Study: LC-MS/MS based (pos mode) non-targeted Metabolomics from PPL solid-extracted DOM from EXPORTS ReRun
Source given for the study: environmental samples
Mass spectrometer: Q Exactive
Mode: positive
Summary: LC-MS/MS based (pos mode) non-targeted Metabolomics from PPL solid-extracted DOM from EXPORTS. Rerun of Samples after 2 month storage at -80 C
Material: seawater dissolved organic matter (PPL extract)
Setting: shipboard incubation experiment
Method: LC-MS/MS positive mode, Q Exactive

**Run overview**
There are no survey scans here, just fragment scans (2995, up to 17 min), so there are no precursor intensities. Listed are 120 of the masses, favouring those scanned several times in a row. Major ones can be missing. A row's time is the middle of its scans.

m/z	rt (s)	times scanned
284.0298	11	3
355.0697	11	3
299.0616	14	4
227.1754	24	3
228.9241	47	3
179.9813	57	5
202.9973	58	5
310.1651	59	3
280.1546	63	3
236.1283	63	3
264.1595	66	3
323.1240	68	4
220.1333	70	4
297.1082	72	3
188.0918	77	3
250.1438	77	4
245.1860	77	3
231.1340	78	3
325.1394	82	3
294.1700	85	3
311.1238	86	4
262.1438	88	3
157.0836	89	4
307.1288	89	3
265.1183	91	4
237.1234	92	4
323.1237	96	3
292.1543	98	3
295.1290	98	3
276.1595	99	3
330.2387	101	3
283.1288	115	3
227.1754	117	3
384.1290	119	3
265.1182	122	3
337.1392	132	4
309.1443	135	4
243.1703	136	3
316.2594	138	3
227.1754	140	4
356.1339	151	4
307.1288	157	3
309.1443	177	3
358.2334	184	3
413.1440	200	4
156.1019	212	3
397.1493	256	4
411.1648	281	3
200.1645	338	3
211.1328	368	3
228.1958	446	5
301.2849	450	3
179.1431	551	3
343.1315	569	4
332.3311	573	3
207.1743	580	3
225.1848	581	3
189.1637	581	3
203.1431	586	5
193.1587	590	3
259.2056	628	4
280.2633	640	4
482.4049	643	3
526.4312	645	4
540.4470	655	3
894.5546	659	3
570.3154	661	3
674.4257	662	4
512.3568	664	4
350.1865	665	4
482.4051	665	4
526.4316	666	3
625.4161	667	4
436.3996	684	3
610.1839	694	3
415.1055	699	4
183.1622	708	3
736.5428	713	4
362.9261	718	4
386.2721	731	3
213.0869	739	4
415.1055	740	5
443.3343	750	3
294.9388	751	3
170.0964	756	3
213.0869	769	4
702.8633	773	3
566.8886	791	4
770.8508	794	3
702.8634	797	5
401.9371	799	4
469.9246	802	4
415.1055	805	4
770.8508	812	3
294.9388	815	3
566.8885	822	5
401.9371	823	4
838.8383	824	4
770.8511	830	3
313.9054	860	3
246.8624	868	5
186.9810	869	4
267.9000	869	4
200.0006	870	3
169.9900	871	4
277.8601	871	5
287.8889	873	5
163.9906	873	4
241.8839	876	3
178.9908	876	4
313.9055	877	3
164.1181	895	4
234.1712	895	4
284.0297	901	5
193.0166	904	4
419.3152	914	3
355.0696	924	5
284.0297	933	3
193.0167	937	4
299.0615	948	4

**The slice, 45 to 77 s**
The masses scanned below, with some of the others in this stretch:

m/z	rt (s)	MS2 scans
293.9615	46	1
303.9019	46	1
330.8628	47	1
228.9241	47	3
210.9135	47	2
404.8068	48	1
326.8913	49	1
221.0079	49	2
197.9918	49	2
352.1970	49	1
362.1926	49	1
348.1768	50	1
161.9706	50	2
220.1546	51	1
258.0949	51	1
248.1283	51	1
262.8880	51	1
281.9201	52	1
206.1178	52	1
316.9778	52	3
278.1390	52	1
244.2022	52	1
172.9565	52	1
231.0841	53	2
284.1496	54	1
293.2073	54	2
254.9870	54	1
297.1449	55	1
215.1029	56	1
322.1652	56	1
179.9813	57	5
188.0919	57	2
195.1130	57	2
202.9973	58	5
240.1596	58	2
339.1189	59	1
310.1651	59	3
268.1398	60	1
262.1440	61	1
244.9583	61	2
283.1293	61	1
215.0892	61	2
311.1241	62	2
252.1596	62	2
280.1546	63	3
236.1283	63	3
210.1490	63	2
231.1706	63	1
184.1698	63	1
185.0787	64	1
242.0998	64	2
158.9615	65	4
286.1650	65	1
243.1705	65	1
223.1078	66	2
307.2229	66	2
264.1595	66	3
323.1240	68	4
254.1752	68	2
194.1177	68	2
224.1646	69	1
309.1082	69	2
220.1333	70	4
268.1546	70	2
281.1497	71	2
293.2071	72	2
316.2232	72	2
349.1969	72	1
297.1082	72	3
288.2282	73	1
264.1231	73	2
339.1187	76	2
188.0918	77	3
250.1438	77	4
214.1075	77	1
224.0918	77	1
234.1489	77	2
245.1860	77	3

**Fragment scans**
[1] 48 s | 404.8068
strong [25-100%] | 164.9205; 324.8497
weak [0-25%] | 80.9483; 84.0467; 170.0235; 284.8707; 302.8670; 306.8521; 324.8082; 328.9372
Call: Reads as inorganic or metal-containing ion. (p = 0.80)

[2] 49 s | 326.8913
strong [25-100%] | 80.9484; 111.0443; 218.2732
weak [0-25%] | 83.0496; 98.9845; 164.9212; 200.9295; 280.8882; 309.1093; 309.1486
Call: Reads as inorganic or metal-containing ion. This scan alone may not settle the call. (p = 0.78)

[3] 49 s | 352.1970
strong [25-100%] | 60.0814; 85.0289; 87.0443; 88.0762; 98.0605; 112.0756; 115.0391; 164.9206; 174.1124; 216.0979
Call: Low-mass fragments fit 174.1124 C8H16NO3+, 115.0391 C5H7O3+, 112.0756 C6H10NO+, 98.0605 C5H8NO+, 88.0762 C4H10NO+, 87.0443 C4H7O2+, 85.0289 C4H5O2+. Commonly read as 85.0289 (the acylcarnitine marker), though other structures fit. No formula scored well. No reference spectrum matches.

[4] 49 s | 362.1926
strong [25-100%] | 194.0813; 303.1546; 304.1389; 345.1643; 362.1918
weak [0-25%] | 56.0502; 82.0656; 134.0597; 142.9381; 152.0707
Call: C15H28N3O7+; most likely C15H27N3O7 as [M+H]+. No structure assigned. (p = 0.75).
Annotated peaks: 56.0502 = C3H6N+; 82.0656 = C5H8N+; 134.0597 = C8H8NO+; 152.0707 = C8H10NO2+; 194.0813 = C10H12NO3+; 304.1389 = C13H22NO7+ (C2H6N2 lost); 362.1918 = precursor

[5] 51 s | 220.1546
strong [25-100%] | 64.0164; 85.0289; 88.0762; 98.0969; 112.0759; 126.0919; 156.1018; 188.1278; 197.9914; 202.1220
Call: C10H22NO4+; most likely C10H21NO4 as [M+H]+. No structure assigned. (p = 0.76).
Annotated peaks: 85.0289 = C4H5O2+; 88.0762 = C4H10NO+; 98.0969 = C6H12N+; 112.0759 = C6H10NO+; 126.0919 = C7H12NO+; 156.1018 = C8H14NO2+; 188.1278 = C9H18NO3+ (CH4O lost)

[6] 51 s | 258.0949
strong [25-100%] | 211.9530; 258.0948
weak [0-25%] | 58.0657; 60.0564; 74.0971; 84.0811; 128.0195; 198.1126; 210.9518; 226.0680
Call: Composition C9H17NNaO6+; not identified further. Another ion of the same compound would help confirm this.

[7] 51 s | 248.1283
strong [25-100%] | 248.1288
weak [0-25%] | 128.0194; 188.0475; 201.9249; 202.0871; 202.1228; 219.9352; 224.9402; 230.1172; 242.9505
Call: Best ion formula, uncertain: C14H18NO3+. Another ion of the same compound would help confirm this.

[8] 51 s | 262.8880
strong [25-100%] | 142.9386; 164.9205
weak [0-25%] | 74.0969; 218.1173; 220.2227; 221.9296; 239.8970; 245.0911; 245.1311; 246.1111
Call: Reads as inorganic or metal-containing ion. (p = 0.80)

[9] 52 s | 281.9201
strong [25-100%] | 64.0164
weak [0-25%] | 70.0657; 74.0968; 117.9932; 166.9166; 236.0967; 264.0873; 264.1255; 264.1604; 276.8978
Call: Low-mass fragments fit 74.0968 C4H12N+, 70.0657 C4H8N+. No formula scored well. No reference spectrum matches.

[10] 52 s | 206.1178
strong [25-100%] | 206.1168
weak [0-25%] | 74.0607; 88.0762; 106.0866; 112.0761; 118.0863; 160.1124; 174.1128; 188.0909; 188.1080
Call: Best ion formula, uncertain: C12H16NO2+. (p = 0.51).
Annotated peaks: 74.0607 = C3H8NO+; 88.0762 = C4H10NO+; 106.0866 = C4H12NO2+; 112.0761 = C6H10NO+ (C6H6O lost); 118.0863 = C5H12NO2+ (C7H4 lost); 160.1124 = C11H14N+ (CH2O2 lost); 188.1080 = C12H14NO+ (H2O lost); 206.1168 = precursor

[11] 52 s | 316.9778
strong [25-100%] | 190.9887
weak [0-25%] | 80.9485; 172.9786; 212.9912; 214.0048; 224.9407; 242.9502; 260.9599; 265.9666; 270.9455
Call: Reads as inorganic or metal-containing ion. (p = 0.80)

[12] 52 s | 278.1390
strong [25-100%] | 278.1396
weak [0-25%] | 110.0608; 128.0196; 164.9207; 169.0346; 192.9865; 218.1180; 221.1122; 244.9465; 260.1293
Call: Best ion formula, uncertain: C15H20NO4+.

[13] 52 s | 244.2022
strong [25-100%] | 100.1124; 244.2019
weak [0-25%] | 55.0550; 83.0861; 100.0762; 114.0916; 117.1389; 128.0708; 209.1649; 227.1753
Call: [M+H]+ of C12H25N3O2; best candidate, uncertain: N'-(6-aminohexyl)hexanediamide, NCCCCCCNC(=O)CCCCC(N)=O. (p = 0.52).
Possible structures for C12H25N3O2 [M+H]+ (probability): 0.52 N'-(6-aminohexyl)hexanediamide, NCCCCCCNC(=O)CCCCC(N)=O; 0.48 none of these
Annotated peaks: 83.0861 = C6H11+; 100.0762 = C5H10NO+; 100.1124 = C6H14N+; 114.0916 = C6H12NO+; 117.1389 = C6H17N2+; 128.0708 = C6H10NO2+; 209.1649 = C12H21N2O+ (H2O + NH3 lost); 227.1753 = C12H23N2O2+ (NH3 lost); 244.2019 = precursor

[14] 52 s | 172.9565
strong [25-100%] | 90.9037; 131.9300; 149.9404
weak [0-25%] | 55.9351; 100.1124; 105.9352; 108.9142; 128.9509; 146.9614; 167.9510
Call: Reads as inorganic or metal-containing ion. (p = 0.80)

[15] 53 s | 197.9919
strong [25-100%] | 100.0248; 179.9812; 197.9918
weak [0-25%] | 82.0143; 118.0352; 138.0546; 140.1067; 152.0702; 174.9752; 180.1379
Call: Precursor loses H2O to 179.9812, SO3 to 118.0352. No formula scored well. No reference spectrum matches.

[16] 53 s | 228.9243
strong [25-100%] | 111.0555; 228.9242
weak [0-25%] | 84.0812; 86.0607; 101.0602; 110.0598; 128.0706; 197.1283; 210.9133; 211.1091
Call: Precursor loses H2O to 210.9133. No formula scored well. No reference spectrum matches.

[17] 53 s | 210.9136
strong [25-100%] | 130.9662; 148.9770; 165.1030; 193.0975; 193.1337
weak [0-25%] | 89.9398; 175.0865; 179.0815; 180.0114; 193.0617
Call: No formula scored well. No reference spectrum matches.

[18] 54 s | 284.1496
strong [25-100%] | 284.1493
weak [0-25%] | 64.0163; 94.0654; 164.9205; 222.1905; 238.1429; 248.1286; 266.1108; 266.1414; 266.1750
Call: Best ion formula, uncertain: C14H22NO5+. Another ion of the same compound would help confirm this.

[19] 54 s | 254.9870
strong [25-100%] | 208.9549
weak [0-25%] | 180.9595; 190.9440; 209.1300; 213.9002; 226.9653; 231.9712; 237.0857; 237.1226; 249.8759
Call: Reads as inorganic or metal-containing ion. (p = 0.80)

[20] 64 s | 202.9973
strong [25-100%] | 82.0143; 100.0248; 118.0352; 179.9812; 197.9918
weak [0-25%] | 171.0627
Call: Likely magnesium adduct ion: MgC4H7N2O4S+. (p = 0.50)

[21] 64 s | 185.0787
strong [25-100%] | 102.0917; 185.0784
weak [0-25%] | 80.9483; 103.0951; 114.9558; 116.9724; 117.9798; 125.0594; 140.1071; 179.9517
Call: No formula scored well. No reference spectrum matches.

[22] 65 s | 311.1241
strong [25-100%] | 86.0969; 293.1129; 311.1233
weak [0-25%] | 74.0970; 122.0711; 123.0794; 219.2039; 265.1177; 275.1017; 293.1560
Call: Best ion formula, uncertain: C14H19N2O6+. (p = 0.51).
Annotated peaks: 74.0970 = C4H12N+; 86.0969 = C5H12N+; 293.1129 = C14H17N2O5+ (H2O lost); 311.1233 = precursor

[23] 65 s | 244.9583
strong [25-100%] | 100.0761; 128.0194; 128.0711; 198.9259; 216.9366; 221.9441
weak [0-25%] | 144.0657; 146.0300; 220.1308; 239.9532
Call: No formula scored well. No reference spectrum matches.

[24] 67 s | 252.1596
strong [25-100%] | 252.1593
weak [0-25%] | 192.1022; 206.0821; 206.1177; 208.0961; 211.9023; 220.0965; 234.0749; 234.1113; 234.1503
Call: Best ion formula, uncertain: C14H22NO3+.

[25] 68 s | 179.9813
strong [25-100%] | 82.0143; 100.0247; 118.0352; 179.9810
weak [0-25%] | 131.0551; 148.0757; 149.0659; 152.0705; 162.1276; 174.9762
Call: Precursor loses SO3 to 100.0247. No formula scored well. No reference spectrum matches.

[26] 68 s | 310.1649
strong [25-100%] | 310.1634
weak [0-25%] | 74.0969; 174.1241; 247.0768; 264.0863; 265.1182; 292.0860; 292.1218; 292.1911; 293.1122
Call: Low-mass fragments fit 174.1241 C7H16N3O2+, 74.0969 C4H12N+. No formula scored well. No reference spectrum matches.

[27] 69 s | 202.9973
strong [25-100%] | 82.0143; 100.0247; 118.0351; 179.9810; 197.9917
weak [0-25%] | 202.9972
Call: Likely magnesium adduct ion: MgC4H7N2O4S+. (p = 0.50)

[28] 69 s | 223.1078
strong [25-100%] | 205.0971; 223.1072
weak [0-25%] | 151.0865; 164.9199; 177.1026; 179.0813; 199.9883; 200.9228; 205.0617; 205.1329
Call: Best ion formula, uncertain: C11H15N2O3+. (p = 0.80).
Annotated peaks: 151.0865 = C8H11N2O+ (C3H4O2 lost); 177.1026 = C10H13N2O+ (CH2O2 lost); 179.0813 = C9H11N2O2+ (C2H4O lost); 205.0971 = C11H13N2O2+ (H2O lost); 223.1072 = precursor

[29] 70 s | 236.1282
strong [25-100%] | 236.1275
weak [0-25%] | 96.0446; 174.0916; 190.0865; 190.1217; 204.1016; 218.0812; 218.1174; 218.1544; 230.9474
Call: Best ion formula, uncertain: C13H18NO3+. (p = 0.87).
Possible structures for C13H17NO3 [M+H]+ (probability): 0.17 Virosine B, O=C1C=C2CC3C(O)CC2(O1)C1CCCCN31; 0.03 O=C1C=C2C(O)CC3CC2(O1)C1CCCCN31; 0.80 none of these
Annotated peaks: 96.0446 = C5H6NO+; 174.0916 = C11H12NO+ (C2H6O2 lost); 190.0865 = C11H12NO2+ (C2H6O lost); 204.1016 = C12H14NO2+ (CH4O lost); 218.1174 = C13H16NO2+ (H2O lost); 236.1275 = precursor

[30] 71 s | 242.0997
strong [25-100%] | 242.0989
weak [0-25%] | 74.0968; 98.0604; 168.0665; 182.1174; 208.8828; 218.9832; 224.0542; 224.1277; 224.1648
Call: Low-mass fragments fit 98.0604 C5H8NO+, 74.0968 C4H12N+. No formula scored well. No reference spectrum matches.

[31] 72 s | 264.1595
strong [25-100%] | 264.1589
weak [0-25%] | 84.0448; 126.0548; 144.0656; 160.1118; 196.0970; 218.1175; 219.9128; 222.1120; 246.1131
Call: Best ion formula, uncertain: C15H22NO3+. (p = 0.81).
Annotated peaks: 84.0448 = C4H6NO+; 126.0548 = C6H8NO2+; 144.0656 = C6H10NO3+; 160.1118 = C11H14N+; 196.0970 = C10H14NO3+ (C5H8 lost); 218.1175 = C13H16NO2+ (C2H6O lost); 222.1120 = C12H16NO3+ (C3H6 lost); 264.1589 = precursor

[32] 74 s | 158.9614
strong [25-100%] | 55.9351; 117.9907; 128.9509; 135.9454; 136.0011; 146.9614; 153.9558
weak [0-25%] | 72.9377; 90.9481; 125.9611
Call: Reads as salt cluster ion. (p = 0.80)

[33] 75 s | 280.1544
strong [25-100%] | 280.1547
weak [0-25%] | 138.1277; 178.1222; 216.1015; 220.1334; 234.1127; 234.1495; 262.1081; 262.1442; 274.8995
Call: Composition C15H22NO4+; not identified further. (p = 0.98).
Annotated peaks: 138.1277 = C9H16N+; 178.1222 = C11H16NO+; 216.1015 = C13H14NO2+; 220.1334 = C13H18NO2+ (C2H4O2 lost); 234.1127 = C13H16NO3+ (C2H6O lost); 234.1495 = C14H20NO2+ (CH2O2 lost); 262.1442 = C15H20NO3+ (H2O lost); 280.1547 = precursor

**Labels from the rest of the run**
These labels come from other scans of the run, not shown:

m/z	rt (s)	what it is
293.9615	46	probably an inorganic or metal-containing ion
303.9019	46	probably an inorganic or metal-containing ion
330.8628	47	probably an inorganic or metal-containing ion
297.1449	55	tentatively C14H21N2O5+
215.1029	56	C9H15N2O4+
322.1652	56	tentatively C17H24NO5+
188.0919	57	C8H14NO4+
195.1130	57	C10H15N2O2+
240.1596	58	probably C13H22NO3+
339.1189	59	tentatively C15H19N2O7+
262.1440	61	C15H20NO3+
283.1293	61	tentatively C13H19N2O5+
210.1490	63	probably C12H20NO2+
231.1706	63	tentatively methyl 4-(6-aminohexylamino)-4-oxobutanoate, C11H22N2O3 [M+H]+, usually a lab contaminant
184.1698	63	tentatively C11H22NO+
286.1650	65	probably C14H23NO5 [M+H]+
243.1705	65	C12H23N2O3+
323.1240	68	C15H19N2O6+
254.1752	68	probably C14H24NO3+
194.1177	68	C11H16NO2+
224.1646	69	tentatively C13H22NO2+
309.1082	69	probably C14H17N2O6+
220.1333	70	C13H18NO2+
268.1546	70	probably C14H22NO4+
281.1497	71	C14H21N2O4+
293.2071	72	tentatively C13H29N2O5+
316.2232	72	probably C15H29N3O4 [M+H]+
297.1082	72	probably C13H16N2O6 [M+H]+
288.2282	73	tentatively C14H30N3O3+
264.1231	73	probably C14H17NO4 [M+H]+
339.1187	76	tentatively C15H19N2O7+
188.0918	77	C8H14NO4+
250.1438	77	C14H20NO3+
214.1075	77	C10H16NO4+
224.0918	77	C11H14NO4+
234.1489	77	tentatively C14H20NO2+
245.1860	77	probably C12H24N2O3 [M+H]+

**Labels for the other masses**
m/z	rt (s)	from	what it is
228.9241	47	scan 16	not assigned
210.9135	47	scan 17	not assigned
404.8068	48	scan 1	probably an inorganic or metal-containing ion
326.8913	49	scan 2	probably an inorganic or metal-containing ion
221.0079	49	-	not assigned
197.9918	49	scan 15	not assigned
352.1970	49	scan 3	not assigned
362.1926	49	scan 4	probably C15H27N3O7 [M+H]+
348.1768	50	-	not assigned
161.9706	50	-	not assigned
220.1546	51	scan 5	probably C10H21NO4 [M+H]+
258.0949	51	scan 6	probably C9H17NNaO6+
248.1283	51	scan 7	tentatively C14H18NO3+
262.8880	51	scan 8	probably an inorganic or metal-containing ion
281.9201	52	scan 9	not assigned
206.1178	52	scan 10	tentatively C12H16NO2+
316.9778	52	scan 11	probably an inorganic or metal-containing ion
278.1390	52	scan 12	tentatively C15H20NO4+
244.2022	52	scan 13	tentatively N'-(6-aminohexyl)hexanediamide, C12H25N3O2 [M+H]+, usually a lab contaminant
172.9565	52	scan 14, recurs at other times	probably an inorganic or metal-containing ion (perhaps background, or a peak's tail)
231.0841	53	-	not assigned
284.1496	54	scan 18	tentatively C14H22NO5+
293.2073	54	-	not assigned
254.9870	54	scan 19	probably an inorganic or metal-containing ion
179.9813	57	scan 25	not assigned
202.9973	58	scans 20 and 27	probably a magnesium adduct ion
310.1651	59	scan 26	not assigned
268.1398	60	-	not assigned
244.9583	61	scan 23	not assigned
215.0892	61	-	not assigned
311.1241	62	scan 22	tentatively C14H19N2O6+
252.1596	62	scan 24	tentatively C14H22NO3+
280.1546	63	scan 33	C15H22NO4+
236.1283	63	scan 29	tentatively C13H18NO3+
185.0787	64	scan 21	not assigned
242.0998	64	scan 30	not assigned
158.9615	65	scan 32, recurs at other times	probably a salt cluster ion (perhaps background, or a peak's tail)
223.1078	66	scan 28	tentatively C11H15N2O3+
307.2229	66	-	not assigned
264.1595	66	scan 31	tentatively C15H22NO3+
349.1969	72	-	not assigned